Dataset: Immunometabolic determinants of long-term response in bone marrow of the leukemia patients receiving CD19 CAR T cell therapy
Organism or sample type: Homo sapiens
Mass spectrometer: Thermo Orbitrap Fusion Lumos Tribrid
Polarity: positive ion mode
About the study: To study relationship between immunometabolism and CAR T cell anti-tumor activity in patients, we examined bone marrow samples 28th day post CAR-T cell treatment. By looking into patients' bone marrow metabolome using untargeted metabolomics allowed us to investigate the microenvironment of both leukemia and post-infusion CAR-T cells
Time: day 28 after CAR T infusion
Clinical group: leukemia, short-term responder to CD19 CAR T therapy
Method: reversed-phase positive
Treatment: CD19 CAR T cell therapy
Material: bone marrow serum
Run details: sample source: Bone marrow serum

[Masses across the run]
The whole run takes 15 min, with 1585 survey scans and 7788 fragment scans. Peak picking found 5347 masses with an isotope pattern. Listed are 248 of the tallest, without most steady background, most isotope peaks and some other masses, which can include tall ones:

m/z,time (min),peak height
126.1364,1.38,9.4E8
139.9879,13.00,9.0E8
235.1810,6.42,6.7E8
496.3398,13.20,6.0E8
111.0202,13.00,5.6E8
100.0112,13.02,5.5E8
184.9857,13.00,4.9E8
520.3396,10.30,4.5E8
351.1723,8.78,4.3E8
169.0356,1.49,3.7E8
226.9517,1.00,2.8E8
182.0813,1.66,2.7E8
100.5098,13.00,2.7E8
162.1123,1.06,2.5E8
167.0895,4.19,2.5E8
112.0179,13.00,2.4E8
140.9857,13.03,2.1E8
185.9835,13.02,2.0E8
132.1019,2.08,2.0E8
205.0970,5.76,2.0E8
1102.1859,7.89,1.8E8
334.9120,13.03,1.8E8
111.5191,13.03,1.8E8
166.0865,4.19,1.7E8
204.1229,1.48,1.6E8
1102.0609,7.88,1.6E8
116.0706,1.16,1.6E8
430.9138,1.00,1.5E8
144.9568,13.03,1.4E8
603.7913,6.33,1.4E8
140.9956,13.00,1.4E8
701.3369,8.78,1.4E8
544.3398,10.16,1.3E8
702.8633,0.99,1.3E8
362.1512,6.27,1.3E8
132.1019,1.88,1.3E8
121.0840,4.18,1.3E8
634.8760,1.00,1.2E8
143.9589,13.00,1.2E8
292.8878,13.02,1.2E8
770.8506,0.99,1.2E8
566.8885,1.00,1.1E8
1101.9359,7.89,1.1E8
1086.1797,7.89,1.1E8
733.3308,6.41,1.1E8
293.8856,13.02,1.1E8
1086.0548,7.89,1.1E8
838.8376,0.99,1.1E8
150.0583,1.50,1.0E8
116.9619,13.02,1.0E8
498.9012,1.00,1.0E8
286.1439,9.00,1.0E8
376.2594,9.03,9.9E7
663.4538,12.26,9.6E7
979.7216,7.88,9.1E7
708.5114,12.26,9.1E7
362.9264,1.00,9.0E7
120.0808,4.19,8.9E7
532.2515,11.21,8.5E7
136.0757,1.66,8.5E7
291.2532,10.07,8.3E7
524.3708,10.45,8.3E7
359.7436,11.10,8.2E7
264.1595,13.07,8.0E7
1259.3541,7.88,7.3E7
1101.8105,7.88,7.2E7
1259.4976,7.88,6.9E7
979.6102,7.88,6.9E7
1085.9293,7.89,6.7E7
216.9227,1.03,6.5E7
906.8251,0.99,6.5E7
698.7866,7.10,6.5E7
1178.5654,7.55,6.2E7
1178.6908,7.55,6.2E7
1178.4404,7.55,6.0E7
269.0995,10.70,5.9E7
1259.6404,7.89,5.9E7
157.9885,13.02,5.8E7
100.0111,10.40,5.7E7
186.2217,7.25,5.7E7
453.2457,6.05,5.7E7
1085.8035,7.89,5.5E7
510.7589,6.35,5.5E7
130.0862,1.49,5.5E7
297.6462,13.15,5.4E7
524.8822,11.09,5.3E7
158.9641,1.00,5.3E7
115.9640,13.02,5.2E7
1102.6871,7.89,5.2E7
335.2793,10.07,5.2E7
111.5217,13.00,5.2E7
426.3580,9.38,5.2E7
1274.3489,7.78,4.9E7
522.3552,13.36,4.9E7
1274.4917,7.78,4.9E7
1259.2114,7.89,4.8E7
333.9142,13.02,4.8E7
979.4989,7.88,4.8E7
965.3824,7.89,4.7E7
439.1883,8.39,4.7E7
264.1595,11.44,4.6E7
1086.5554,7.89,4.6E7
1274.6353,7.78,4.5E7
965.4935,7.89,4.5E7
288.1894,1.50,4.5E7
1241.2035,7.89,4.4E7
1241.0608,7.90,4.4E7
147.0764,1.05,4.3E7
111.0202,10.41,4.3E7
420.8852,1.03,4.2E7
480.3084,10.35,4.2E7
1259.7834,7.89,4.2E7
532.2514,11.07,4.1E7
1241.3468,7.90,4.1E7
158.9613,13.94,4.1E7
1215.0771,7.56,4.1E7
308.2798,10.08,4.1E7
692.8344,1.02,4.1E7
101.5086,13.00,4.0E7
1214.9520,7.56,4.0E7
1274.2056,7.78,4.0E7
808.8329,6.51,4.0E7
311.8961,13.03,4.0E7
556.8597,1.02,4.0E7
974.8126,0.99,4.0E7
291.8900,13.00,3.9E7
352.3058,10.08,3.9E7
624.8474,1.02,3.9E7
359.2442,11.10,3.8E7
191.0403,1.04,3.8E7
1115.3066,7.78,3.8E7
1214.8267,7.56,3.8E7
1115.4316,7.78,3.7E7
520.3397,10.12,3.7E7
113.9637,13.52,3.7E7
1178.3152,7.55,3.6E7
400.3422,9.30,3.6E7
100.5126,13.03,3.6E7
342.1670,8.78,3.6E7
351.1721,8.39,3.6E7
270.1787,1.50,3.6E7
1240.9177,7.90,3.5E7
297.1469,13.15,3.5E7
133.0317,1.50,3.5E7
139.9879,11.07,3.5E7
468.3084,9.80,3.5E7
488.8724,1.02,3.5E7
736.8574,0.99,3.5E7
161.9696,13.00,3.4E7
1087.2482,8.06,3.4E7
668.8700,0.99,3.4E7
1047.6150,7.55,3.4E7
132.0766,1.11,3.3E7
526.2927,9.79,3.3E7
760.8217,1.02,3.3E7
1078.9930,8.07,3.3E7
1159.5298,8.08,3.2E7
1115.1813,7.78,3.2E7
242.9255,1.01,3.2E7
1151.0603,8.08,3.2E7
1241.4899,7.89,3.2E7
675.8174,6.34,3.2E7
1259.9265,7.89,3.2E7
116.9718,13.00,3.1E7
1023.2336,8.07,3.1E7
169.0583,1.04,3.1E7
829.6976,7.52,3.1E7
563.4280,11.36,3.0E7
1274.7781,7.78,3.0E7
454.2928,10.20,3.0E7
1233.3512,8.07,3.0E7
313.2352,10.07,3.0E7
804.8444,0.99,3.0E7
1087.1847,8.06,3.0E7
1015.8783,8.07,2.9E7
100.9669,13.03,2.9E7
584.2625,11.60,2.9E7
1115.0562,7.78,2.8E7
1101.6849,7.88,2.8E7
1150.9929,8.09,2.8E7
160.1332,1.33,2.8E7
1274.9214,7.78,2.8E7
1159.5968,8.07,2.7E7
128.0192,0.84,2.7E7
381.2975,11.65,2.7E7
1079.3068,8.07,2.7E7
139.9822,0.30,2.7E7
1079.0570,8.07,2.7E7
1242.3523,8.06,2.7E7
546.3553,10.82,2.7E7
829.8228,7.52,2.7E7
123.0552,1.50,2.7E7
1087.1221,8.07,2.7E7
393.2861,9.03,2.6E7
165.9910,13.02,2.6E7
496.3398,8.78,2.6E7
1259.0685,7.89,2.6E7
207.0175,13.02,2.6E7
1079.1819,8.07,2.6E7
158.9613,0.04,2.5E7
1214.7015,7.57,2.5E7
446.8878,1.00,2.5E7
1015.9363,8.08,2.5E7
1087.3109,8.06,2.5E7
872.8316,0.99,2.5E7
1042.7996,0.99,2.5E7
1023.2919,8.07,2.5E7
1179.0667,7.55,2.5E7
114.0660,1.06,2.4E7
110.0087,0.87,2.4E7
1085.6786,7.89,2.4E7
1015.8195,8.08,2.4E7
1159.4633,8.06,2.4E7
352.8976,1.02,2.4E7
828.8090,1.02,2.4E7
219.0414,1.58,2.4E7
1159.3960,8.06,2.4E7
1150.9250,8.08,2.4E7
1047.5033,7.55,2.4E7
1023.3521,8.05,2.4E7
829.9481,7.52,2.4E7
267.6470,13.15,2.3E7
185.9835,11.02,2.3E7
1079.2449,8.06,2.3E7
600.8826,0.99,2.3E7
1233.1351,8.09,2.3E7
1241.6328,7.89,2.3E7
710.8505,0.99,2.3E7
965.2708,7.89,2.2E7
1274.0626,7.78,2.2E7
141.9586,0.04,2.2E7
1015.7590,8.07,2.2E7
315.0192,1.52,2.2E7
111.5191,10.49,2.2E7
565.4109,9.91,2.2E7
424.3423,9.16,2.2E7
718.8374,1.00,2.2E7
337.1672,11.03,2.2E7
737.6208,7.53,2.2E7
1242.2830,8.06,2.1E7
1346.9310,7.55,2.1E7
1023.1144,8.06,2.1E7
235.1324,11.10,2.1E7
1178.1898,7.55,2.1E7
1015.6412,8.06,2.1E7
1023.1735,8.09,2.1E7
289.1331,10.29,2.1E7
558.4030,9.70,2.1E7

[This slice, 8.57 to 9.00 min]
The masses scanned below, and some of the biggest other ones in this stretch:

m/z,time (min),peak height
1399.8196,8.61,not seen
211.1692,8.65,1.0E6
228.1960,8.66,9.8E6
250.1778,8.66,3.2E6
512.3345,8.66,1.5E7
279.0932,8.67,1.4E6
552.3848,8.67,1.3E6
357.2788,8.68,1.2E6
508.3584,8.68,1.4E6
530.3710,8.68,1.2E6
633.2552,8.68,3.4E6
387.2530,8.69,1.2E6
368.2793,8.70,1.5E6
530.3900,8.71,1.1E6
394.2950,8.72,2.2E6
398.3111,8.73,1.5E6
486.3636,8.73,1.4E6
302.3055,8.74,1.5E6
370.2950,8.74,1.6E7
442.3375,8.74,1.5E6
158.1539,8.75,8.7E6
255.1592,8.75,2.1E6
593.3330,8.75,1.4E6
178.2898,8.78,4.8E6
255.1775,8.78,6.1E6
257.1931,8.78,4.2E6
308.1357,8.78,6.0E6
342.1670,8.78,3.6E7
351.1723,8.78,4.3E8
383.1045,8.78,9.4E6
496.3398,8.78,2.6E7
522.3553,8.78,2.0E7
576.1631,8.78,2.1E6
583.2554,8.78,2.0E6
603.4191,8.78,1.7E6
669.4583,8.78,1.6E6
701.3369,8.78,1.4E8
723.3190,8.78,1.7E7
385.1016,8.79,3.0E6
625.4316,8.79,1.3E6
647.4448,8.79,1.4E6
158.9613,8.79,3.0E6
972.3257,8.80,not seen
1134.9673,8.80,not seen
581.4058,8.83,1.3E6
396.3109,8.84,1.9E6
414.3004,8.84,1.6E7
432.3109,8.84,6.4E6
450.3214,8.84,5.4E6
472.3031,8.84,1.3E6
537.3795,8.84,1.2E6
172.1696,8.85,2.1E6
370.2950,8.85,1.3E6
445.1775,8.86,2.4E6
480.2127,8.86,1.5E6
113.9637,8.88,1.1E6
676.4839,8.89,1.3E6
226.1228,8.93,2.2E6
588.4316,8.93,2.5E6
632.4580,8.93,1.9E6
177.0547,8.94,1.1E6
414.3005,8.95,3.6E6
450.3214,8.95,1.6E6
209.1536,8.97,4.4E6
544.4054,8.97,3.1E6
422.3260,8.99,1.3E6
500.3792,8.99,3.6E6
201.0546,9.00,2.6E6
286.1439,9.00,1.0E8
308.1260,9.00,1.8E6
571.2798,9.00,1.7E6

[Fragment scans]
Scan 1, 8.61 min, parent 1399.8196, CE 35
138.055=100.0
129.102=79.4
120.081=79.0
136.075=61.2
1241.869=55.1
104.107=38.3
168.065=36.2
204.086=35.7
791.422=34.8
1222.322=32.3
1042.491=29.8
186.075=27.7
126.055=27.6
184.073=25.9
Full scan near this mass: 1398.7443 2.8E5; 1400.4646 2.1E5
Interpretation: Small ions: 168.065 C8H10NO3+, 138.055 C7H8NO2+, 136.075 C8H10NO+, 129.102 C6H13N2O+, 126.055 C6H8NO2+, 120.081 C8H10N+, 104.107 C5H14NO+. Commonly read as 136.075 (tyrosine immonium), 120.081 (phenylalanine immonium), 104.107 (choline), though other structures fit. No confident formula. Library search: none.

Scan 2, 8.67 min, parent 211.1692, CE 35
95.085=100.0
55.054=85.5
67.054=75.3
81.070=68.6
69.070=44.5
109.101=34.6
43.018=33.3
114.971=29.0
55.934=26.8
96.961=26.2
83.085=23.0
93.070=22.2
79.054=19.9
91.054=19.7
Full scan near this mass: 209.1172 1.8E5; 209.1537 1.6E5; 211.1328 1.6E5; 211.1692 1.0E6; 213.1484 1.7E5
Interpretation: Probably FA 13:1;O, C13H24O3, as [M+H-H2O]+. Estimated probability 0.71.
Peak assignments:
43.018 C2H3O+
55.054 C4H7+
67.054 C5H7+
69.070 C5H9+
79.054 C6H7+
81.070 C6H9+
83.085 C6H11+
91.054 C7H7+
93.070 C7H9+
95.085 C7H11+
109.101 C8H13+

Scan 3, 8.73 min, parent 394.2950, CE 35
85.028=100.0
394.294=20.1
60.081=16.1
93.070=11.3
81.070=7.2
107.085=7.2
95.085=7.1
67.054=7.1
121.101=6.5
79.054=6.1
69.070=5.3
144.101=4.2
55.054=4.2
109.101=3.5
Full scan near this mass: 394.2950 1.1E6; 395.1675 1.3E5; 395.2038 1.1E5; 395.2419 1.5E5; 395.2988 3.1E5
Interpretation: The ion is C23H40NO4+. Estimated probability 1.00. Class: Fatty Acyls.
Peak assignments:
55.054 C4H7+
60.081 C3H10N+
67.054 C5H7+
69.070 C5H9+
79.054 C6H7+
81.070 C6H9+
85.028 C4H5O2+
93.070 C7H9+
95.085 C7H11+
107.085 C8H11+
121.101 C9H13+
144.101 C7H14NO2+
394.294 precursor

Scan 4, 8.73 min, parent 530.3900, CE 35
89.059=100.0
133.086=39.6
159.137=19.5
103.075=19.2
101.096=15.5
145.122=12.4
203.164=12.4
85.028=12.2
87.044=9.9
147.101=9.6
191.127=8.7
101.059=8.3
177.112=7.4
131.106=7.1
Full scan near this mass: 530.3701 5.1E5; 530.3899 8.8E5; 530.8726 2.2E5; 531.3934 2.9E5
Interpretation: C25H56NO10+; most likely C25H52O10 as [M+NH4]+. No structure assigned. Estimated probability 0.91. Class: Organooxygen compounds.
Peak assignments:
85.028 C4H5O2+
87.044 C4H7O2+
89.059 C4H9O2+
101.059 C5H9O2+
101.096 C6H13O+
103.075 C5H11O2+
131.106 C7H15O2+
133.086 C6H13O3+
145.122 C8H17O2+
147.101 C7H15O3+
159.137 C9H19O2+
177.112 C8H17O4+
191.127 C9H19O4+
203.164 C11H23O3+

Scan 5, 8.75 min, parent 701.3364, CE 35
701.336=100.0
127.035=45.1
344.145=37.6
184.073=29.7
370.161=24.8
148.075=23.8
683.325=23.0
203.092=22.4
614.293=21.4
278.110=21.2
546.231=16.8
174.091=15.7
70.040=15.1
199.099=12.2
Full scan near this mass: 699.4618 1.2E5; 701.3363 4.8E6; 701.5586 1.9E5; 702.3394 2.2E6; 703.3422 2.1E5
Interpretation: Tentative: Posaconazole (C37H42F2N8O4, [M+H]+), C1CN(c2ccc(-n3cnn(C(CC)C(C)O)c3=O)cc2)CCN1c1ccc(OCC2COC(Cn3cncn3)(c3ccc(F)cc3F)C2)cc1, or a close isomer. (Organoheterocyclic compounds / Diazinanes).
Peak assignments:
278.110 C14H14F2N3O+
614.293 C35H38F2N5O3+ (C2H5N3O lost)
683.325 C37H41F2N8O3+ (H2O lost)
701.336 precursor

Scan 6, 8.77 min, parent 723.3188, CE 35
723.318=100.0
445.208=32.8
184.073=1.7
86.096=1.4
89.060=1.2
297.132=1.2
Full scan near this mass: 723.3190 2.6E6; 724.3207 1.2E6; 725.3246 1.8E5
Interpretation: Comes out with scan 5, and the two masses fit one molecule, C37H42F2N8O4, as [M+H]+ there and [M+Na]+ here. [M+Na]+ of C37H42F2N8O4; best candidate, uncertain: Posaconazole, CCC(C(C)O)n1ncn(-c2ccc(N3CCN(c4ccc(OCC5COC(Cn6cncn6)(c6ccc(F)cc6F)C5)cc4)CC3)cc2)c1=O. Estimated probability 0.57.
Candidates for C37H42F2N8O4 [M+Na]+, with the chance of each:
Posaconazole, CCC(C(C)O)n1ncn(-c2ccc(N3CCN(c4ccc(OCC5COC(Cn6cncn6)(c6ccc(F)cc6F)C5)cc4)CC3)cc2)c1=O (57%)
something else (43%)
Peak assignments:
86.096 C5H12N+
723.318 precursor

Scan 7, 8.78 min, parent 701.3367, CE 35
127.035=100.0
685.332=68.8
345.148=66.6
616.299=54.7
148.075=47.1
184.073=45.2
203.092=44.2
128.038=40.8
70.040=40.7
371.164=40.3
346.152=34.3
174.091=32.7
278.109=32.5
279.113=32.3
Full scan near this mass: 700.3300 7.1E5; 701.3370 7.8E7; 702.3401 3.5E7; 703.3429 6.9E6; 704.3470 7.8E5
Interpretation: Small ions: 70.040 C2H4N3+. No confident formula. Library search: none.

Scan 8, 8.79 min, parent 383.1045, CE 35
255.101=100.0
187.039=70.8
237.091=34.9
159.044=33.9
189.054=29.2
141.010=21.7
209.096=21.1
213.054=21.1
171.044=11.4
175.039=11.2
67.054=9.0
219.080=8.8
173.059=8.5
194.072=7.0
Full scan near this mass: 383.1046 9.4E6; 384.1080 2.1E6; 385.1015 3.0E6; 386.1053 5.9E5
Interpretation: The ion is C22H20ClO4+. Estimated probability 0.96.
Peak assignments:
67.054 C5H7+
141.010 C7H6ClO+
159.044 C10H7O2+
171.044 C11H7O2+
173.059 C11H9O2+
175.039 C10H7O3+
187.039 C11H7O3+
189.054 C11H9O3+
209.096 C15H13O+
213.054 C13H9O3+
219.080 C16H11O+
237.091 C16H13O2+
255.101 C16H15O3+

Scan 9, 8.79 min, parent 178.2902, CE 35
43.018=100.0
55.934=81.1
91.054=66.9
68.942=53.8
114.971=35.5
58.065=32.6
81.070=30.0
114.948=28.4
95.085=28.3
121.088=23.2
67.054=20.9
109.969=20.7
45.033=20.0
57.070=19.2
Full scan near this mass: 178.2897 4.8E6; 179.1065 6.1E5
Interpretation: No confident formula. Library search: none.

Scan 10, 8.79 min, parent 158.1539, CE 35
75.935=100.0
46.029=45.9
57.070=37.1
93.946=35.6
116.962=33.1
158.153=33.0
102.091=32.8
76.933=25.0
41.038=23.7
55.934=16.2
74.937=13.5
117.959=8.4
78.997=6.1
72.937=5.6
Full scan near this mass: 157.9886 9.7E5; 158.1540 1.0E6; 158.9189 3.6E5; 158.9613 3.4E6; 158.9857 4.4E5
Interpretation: Best ion formula, uncertain: C9H20NO+. Some main peaks are unassigned, so the spectrum may be mixed.

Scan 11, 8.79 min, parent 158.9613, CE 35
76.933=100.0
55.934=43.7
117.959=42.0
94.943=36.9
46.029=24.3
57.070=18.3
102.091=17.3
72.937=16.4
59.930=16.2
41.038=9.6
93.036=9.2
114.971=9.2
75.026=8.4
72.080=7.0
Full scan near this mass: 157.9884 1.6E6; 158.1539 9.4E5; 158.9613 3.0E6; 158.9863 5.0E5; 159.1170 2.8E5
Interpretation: No confident formula. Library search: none.

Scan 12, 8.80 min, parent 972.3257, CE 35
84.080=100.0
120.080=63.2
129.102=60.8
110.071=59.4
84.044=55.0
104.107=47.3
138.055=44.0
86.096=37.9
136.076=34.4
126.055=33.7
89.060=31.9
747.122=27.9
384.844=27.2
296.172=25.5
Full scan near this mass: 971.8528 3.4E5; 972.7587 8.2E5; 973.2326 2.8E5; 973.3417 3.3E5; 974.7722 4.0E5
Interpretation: Small ions: 138.055 C7H8NO2+, 136.076 C8H10NO+, 129.102 C6H13N2O+, 126.055 C6H8NO2+, 120.080 C8H10N+, 110.071 C5H8N3+, 104.107 C5H14NO+, 89.060 C4H9O2+, 86.096 C5H12N+, 84.080 C5H10N+, 84.044 C4H6NO+. Commonly read as 136.076 (tyrosine immonium), 120.080 (phenylalanine immonium), 110.071 (histidine immonium), though other structures fit. No confident formula. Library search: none.

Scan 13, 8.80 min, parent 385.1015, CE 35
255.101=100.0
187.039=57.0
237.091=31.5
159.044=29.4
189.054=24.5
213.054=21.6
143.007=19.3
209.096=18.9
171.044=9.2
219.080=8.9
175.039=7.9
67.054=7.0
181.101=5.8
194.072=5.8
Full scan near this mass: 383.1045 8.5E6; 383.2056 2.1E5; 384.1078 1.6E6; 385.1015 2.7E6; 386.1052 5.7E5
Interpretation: Best ion formula, uncertain: C22H20ClO4+. The selected precursor is its M+2 isotope peak. Estimated probability 0.79.

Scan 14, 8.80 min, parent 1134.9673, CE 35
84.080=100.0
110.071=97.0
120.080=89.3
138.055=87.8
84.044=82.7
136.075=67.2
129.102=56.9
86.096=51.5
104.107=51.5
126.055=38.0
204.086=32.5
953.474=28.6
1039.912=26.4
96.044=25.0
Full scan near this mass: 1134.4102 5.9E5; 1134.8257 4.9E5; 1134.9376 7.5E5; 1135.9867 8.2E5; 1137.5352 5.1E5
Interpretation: Small ions: 138.055 C7H8NO2+, 136.075 C8H10NO+, 129.102 C6H13N2O+, 126.055 C6H8NO2+, 120.080 C8H10N+, 110.071 C5H8N3+, 104.107 C5H14NO+, 96.044 C5H6NO+, 86.096 C5H12N+, 84.080 C5H10N+, 84.044 C4H6NO+. Commonly read as 136.075 (tyrosine immonium), 120.080 (phenylalanine immonium), 110.071 (histidine immonium), though other structures fit. No confident formula. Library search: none.

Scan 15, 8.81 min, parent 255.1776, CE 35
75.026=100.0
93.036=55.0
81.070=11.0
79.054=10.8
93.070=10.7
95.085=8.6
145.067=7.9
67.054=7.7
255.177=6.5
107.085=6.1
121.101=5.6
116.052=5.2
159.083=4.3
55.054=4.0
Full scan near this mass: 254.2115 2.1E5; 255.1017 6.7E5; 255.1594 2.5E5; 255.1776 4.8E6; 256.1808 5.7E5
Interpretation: Tentative formulas, best first: C15H27OS+ 0.90. If C15H27OS+: fragments: 159.083 C8H15OS+, 145.067 C7H13OS+, 121.101 C9H13+, 107.085 C8H11+, 95.085 C7H11+, 93.070 C7H9+, 93.036 C3H9OS+, 81.070 C6H9+, 79.054 C6H7+, 75.026 C3H7S+, 67.054 C5H7+, 55.054 C4H7+. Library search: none.

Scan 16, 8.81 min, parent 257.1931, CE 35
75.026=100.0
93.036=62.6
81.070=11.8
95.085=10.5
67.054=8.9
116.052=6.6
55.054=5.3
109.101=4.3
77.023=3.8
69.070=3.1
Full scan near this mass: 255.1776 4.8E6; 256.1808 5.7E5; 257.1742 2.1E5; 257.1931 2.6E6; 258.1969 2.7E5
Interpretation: Probably not a sample metabolite as such: aluminium adduct ion, AlC13H28NO2+. Estimated probability 0.63.

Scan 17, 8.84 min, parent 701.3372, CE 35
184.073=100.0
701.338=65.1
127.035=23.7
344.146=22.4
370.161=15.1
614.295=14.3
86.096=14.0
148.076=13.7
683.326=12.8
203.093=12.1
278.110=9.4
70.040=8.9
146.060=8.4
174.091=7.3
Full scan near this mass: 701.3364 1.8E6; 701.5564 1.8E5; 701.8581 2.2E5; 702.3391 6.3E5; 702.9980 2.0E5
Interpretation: Small ions: 86.096 C5H12N+, 70.040 C2H4N3+. Tentative formulas, best first: C34H44F3N8O5+ 0.44. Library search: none. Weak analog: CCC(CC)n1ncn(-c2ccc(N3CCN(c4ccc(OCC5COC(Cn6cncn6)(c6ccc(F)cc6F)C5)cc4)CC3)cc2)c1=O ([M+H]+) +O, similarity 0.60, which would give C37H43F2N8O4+.

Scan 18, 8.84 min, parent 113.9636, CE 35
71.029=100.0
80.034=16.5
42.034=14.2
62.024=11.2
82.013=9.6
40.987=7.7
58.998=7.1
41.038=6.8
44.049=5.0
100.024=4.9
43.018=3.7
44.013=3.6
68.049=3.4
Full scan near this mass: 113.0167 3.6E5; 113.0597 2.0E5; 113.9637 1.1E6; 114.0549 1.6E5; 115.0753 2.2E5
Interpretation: No confident formula. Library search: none.

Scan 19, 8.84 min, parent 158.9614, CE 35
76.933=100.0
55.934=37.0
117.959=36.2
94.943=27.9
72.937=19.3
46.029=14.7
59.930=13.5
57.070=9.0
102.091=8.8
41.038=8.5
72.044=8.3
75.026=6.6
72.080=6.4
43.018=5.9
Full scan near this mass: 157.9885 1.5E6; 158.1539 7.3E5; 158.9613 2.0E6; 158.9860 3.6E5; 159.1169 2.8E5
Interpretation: No confident formula. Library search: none.

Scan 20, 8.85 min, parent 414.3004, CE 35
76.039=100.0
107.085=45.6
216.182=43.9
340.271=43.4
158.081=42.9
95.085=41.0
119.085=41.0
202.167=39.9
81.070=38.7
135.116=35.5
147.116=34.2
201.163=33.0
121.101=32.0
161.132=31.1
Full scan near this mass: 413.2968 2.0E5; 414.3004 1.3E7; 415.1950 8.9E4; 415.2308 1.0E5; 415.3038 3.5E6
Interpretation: Best ion formula, uncertain: C26H40NO3+. May be an in-source fragment. Estimated probability 0.80.
Peak assignments:
76.039 C2H6NO2+
81.070 C6H9+
95.085 C7H11+
107.085 C8H11+
119.085 C9H11+
121.101 C9H13+
135.116 C10H15+
147.116 C11H15+
158.081 C7H12NO3+
161.132 C12H17+
201.163 C15H21+

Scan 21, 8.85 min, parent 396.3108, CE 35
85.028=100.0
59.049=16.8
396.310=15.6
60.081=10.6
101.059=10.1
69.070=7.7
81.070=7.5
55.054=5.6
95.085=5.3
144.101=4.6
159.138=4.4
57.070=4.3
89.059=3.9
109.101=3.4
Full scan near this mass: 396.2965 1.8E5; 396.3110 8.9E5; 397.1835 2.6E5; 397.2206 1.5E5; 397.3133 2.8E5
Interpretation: The ion is C23H42NO4+. Estimated probability 1.00. Class: Fatty Acyls.
Peak assignments:
55.054 C4H7+
57.070 C4H9+
59.049 C3H7O+
60.081 C3H10N+
69.070 C5H9+
81.070 C6H9+
85.028 C4H5O2+
95.085 C7H11+
101.059 C5H9O2+
144.101 C7H14NO2+
159.138 C9H19O2+
396.310 precursor

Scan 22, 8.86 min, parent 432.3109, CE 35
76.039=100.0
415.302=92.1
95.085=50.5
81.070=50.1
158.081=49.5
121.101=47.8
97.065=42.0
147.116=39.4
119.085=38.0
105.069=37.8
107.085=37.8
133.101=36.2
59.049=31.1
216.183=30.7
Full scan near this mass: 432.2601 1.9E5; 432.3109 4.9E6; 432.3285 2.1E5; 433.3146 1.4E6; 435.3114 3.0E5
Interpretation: Likely Glycoursodeoxycholic acid, CC(CCC(=O)NCC(=O)O)C1CCC2C3C(O)CC4CC(O)CCC4(C)C3CCC12C or a close isomer (C26H43NO5, [M+H-H2O]+). Estimated probability 0.89. Class: Steroids and steroid derivatives.
Candidates, with the chance of each:
Glycoursodeoxycholic acid, CC(CCC(=O)NCC(=O)O)C1CCC2C3C(O)CC4CC(O)CCC4(C)C3CCC12C as [M+H-H2O]+ (20%)
CC(CCC(=O)NCC(=O)O)C1CCC2C3CC=C4CC(O)CCC4(C)C3CCC12C as [M+H]+ (9%)
Glycohyodeoxycholic acid, CC(CCC(=O)NCC(=O)O)C1CCC2C3CC(O)C4CC(O)CCC4(C)C3CCC12C as [M+H-H2O]+ (5%)
something else (66%)
Peak assignments:
59.049 C3H7O+
76.039 C2H6NO2+
81.070 C6H9+
95.085 C7H11+
97.065 C6H9O+
105.069 C8H9+
107.085 C8H11+
119.085 C9H11+
121.101 C9H13+
133.101 C10H13+
147.116 C11H15+
158.081 C7H12NO3+

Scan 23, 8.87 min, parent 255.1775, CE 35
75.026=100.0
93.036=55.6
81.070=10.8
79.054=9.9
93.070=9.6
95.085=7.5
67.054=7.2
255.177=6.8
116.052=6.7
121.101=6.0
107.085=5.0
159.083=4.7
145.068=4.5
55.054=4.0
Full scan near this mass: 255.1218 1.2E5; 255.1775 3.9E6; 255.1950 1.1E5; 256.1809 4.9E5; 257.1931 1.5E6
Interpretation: Tentative formulas, best first: C15H27OS+ 0.86. If C15H27OS+: assigned ions: 159.083 C8H15OS+, 145.068 C7H13OS+, 121.101 C9H13+, 107.085 C8H11+, 95.085 C7H11+, 93.070 C7H9+, 93.036 C3H9OS+, 81.070 C6H9+, 79.054 C6H7+, 75.026 C3H7S+, 67.054 C5H7+. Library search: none.

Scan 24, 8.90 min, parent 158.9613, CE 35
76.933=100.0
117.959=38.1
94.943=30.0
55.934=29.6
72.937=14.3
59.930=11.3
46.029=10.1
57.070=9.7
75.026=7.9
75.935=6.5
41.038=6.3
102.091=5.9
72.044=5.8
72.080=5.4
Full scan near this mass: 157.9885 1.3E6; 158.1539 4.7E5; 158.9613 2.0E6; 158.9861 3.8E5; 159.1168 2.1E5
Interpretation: No confident formula. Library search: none.

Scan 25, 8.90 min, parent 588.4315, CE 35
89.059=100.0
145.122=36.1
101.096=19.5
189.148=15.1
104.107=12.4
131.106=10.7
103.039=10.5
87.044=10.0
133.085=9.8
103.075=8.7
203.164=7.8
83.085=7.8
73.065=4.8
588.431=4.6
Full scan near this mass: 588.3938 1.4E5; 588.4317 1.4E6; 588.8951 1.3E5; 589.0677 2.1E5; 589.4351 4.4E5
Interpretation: [M+NH4]+ of C28H58O11; best candidate, uncertain: CCCCOCCOCCOCCOCCOCCOCCOCCOCCOCCOCCOCCCC. Estimated probability 0.64. Class: Organooxygen compounds.
Candidates for C28H58O11 [M+NH4]+, with the chance of each:
CCCCOCCOCCOCCOCCOCCOCCOCCOCCOCCOCCOCCCC (64%)
something else (36%)
Peak assignments:
73.065 C4H9O+
83.085 C6H11+
87.044 C4H7O2+
89.059 C4H9O2+
101.096 C6H13O+
103.039 C4H7O3+
103.075 C5H11O2+
131.106 C7H15O2+
133.085 C6H13O3+
145.122 C8H17O2+
189.148 C10H21O3+
203.164 C11H23O3+
588.431 precursor

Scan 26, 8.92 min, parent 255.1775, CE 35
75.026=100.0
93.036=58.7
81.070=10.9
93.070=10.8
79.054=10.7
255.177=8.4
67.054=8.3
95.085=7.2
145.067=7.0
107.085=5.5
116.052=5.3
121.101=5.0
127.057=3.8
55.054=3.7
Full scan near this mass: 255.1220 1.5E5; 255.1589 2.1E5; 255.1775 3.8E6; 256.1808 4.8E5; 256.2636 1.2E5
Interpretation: Tentative formulas, best first: C15H27OS+ 0.81. If C15H27OS+: assigned product ions: 145.067 C7H13OS+, 121.101 C9H13+, 107.085 C8H11+, 95.085 C7H11+, 93.070 C7H9+, 93.036 C3H9OS+, 81.070 C6H9+, 79.054 C6H7+, 75.026 C3H7S+, 67.054 C5H7+. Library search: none.

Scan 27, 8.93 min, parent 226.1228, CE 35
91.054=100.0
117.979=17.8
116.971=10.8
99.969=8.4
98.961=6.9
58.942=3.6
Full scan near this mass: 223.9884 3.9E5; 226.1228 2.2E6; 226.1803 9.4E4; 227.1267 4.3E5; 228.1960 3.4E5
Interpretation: The ion is C15H16NO+. Estimated probability 0.93. Class: Benzene and substituted derivatives.
Peak assignments:
91.054 C7H7+

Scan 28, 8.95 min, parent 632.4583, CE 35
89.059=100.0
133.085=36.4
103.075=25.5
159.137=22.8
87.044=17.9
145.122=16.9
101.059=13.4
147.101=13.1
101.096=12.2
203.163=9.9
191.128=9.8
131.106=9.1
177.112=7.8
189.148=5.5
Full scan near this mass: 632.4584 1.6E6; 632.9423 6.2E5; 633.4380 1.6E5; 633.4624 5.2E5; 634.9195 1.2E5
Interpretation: C30H66NO12+; most likely C30H62O12 as [M+NH4]+. No structure assigned. Estimated probability 0.96. Class: Organooxygen compounds.
Peak assignments:
87.044 C4H7O2+
89.059 C4H9O2+
101.059 C5H9O2+
101.096 C6H13O+
103.075 C5H11O2+
131.106 C7H15O2+
133.085 C6H13O3+
145.122 C8H17O2+
147.101 C7H15O3+
159.137 C9H19O2+
177.112 C8H17O4+
189.148 C10H21O3+
191.128 C9H19O4+
203.163 C11H23O3+

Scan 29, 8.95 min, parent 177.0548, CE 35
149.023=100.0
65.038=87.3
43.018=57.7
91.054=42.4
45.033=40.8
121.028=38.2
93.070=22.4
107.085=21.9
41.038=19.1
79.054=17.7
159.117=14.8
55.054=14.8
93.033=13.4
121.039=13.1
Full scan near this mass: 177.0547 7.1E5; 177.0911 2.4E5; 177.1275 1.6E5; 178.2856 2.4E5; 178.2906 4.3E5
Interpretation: [M+H-H2O]+ of C10H10O4; best candidate, uncertain: Monoethyl phthalate, CCOC(=O)c1ccccc1C(=O)O. Estimated probability 0.60.
Candidates for C10H10O4 [M+H-H2O]+, with the chance of each:
Monoethyl phthalate, CCOC(=O)c1ccccc1C(=O)O (60%)
something else (40%)
Peak assignments:
41.038 C3H5+
43.018 C2H3O+
45.033 C2H5O+
65.038 C5H5+
79.054 C6H7+ (C4H2O3 lost)
91.054 C7H7+ (C3H2O3 lost)
93.033 C6H5O+ (C4H4O2 lost)
93.070 C7H9+ (C3O3 lost)
121.028 C7H5O2+ (C3H4O lost)
149.023 C8H5O3+ (C2H4 lost)

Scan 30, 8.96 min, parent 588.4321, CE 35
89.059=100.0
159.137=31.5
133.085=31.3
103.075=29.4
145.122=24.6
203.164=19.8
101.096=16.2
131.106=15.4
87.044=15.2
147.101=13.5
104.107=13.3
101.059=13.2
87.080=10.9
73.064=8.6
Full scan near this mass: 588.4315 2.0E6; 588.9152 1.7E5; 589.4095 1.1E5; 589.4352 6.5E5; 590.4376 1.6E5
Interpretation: C28H62NO11+; most likely C28H58O11 as [M+NH4]+. No structure assigned. Estimated probability 0.93. Class: Organooxygen compounds.
Candidates for C28H58O11 [M+NH4]+, with the chance of each:
CCC(C)COCCOCCOCCOCCOCCOCCOCCOCCOCCOCCOC(C)C (10%)
CCCCOCCOCCOCCOCCOCCOCCOCCOCCOCCOCCOCCCC (5%)
something else (85%)
Peak assignments:
73.064 C4H9O+
87.044 C4H7O2+
87.080 C5H11O+
89.059 C4H9O2+
101.059 C5H9O2+
101.096 C6H13O+
103.075 C5H11O2+
131.106 C7H15O2+
133.085 C6H13O3+
145.122 C8H17O2+
147.101 C7H15O3+
159.137 C9H19O2+
203.164 C11H23O3+

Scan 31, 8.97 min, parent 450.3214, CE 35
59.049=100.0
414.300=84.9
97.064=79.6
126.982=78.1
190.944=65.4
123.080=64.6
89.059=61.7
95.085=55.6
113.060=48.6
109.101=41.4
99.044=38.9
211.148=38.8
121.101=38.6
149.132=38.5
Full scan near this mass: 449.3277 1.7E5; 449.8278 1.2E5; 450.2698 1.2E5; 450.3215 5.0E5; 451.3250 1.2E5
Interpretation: Best ion formula, uncertain: C26H44NO5+. Estimated probability 0.84.
Candidates for C26H43NO5 [M+H]+, with the chance of each:
glycodeoxycholic acid, CC(CCC(=O)NCC(=O)O)C1CCC2C3CCC4CC(O)CCC4(C)C3CC(O)C12C (11%)
something else (89%)
Peak assignments:
59.049 C3H7O+
95.085 C7H11+
97.064 C6H9O+
99.044 C5H7O2+
109.101 C8H13+
113.060 C6H9O2+
121.101 C9H13+
123.080 C8H11O+
149.132 C11H17+
211.148 C16H19+
414.300 C26H40NO3+ (2 H2O lost)

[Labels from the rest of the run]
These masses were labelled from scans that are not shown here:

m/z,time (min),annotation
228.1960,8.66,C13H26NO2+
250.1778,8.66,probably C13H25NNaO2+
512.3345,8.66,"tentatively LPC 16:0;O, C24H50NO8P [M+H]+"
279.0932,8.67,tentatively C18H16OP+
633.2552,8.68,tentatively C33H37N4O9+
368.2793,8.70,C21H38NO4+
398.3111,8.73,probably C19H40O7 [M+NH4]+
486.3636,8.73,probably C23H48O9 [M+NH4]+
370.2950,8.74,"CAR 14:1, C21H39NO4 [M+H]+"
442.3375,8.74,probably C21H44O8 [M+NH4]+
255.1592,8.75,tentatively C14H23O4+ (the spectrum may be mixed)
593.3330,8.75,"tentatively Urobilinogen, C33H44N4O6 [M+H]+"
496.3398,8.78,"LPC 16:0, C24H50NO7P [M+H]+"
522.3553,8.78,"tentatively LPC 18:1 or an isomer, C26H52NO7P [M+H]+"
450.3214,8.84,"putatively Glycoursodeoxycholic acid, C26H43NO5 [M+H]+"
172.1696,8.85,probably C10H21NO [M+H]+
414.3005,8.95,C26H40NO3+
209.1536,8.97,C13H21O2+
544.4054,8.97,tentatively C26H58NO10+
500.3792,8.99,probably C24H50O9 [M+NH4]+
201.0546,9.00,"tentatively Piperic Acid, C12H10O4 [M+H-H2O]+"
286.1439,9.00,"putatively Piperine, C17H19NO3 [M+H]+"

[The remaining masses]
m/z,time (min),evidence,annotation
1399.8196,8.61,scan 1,no label
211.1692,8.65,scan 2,"likely FA 13:1;O, C13H24O3 [M+H-H2O]+"
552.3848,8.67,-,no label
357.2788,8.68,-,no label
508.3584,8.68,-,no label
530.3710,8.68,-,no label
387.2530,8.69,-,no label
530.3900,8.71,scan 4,probably C25H52O10 [M+NH4]+
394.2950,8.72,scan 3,C23H40NO4+
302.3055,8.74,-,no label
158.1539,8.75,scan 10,tentatively C9H20NO+ (the spectrum may be mixed)
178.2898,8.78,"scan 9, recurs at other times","no label (perhaps background, or a peak's tail)"
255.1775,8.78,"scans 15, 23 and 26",no label
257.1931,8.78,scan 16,probably an aluminium adduct ion
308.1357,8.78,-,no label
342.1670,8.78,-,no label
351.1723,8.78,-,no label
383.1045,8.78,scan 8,C22H20ClO4+
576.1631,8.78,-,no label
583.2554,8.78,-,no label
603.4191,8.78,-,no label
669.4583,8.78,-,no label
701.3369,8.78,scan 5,"tentatively Posaconazole or an isomer, C37H42F2N8O4 [M+H]+"
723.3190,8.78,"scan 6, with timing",probably [M+Na]+ of the molecule that gives 701.3369 (tentatively Posaconazole or an isomer)
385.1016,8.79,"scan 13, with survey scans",probably an isotope peak of 383.1045
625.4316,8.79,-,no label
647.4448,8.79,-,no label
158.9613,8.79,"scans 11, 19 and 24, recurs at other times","no label (perhaps background, or a peak's tail)"
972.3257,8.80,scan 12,no label
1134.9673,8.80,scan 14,no label
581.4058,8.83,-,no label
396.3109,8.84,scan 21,C23H42NO4+
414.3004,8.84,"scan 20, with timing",probably [M+H-2H2O]+ of the molecule that gives 450.3214 (putatively Glycoursodeoxycholic acid)
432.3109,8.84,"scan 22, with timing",probably [M+H-H2O]+ of the molecule that gives 450.3214 (putatively Glycoursodeoxycholic acid)
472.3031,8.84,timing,probably [M+Na]+ of the molecule that gives 450.3214 (putatively Glycoursodeoxycholic acid)
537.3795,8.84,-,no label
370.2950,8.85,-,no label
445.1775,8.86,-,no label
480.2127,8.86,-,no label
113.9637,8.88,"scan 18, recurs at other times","no label (perhaps background, or a peak's tail)"
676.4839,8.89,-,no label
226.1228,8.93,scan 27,C15H16NO+
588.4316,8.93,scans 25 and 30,"tentatively CCCCOCCOCCOCCOCCOCCOCCOCCOCCOCCOCCOCCCC, C28H58O11 [M+NH4]+, usually a lab contaminant"
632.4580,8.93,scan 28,probably C30H62O12 [M+NH4]+
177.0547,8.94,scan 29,"tentatively Monoethyl phthalate, C10H10O4 [M+H-H2O]+, usually a lab contaminant"
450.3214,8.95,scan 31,tentatively C26H44NO5+
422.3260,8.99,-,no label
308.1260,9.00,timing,probably [M+Na]+ of the molecule that gives 286.1439 (putatively Piperine)
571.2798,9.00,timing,probably [2M+H]+ of the molecule that gives 286.1439 (putatively Piperine)

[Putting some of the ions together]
- At 8.78 min, 2 masses probably come from one molecule, tentatively Posaconazole or an isomer (C37H42F2N8O4): 701.3369 [M+H]+ and 723.3190 [M+Na]+.
- At 8.84 min, 4 masses probably come from one molecule, putatively Glycoursodeoxycholic acid (C26H43NO5): 450.3214 [M+H]+, 472.3031 [M+Na]+, 432.3109 [M+H-H2O]+ and 414.3004 [M+H-2H2O]+.
- At 9.00 min, 3 masses probably come from one molecule, putatively Piperine (C17H19NO3): 286.1439 [M+H]+, 308.1260 [M+Na]+ and 571.2798 [2M+H]+.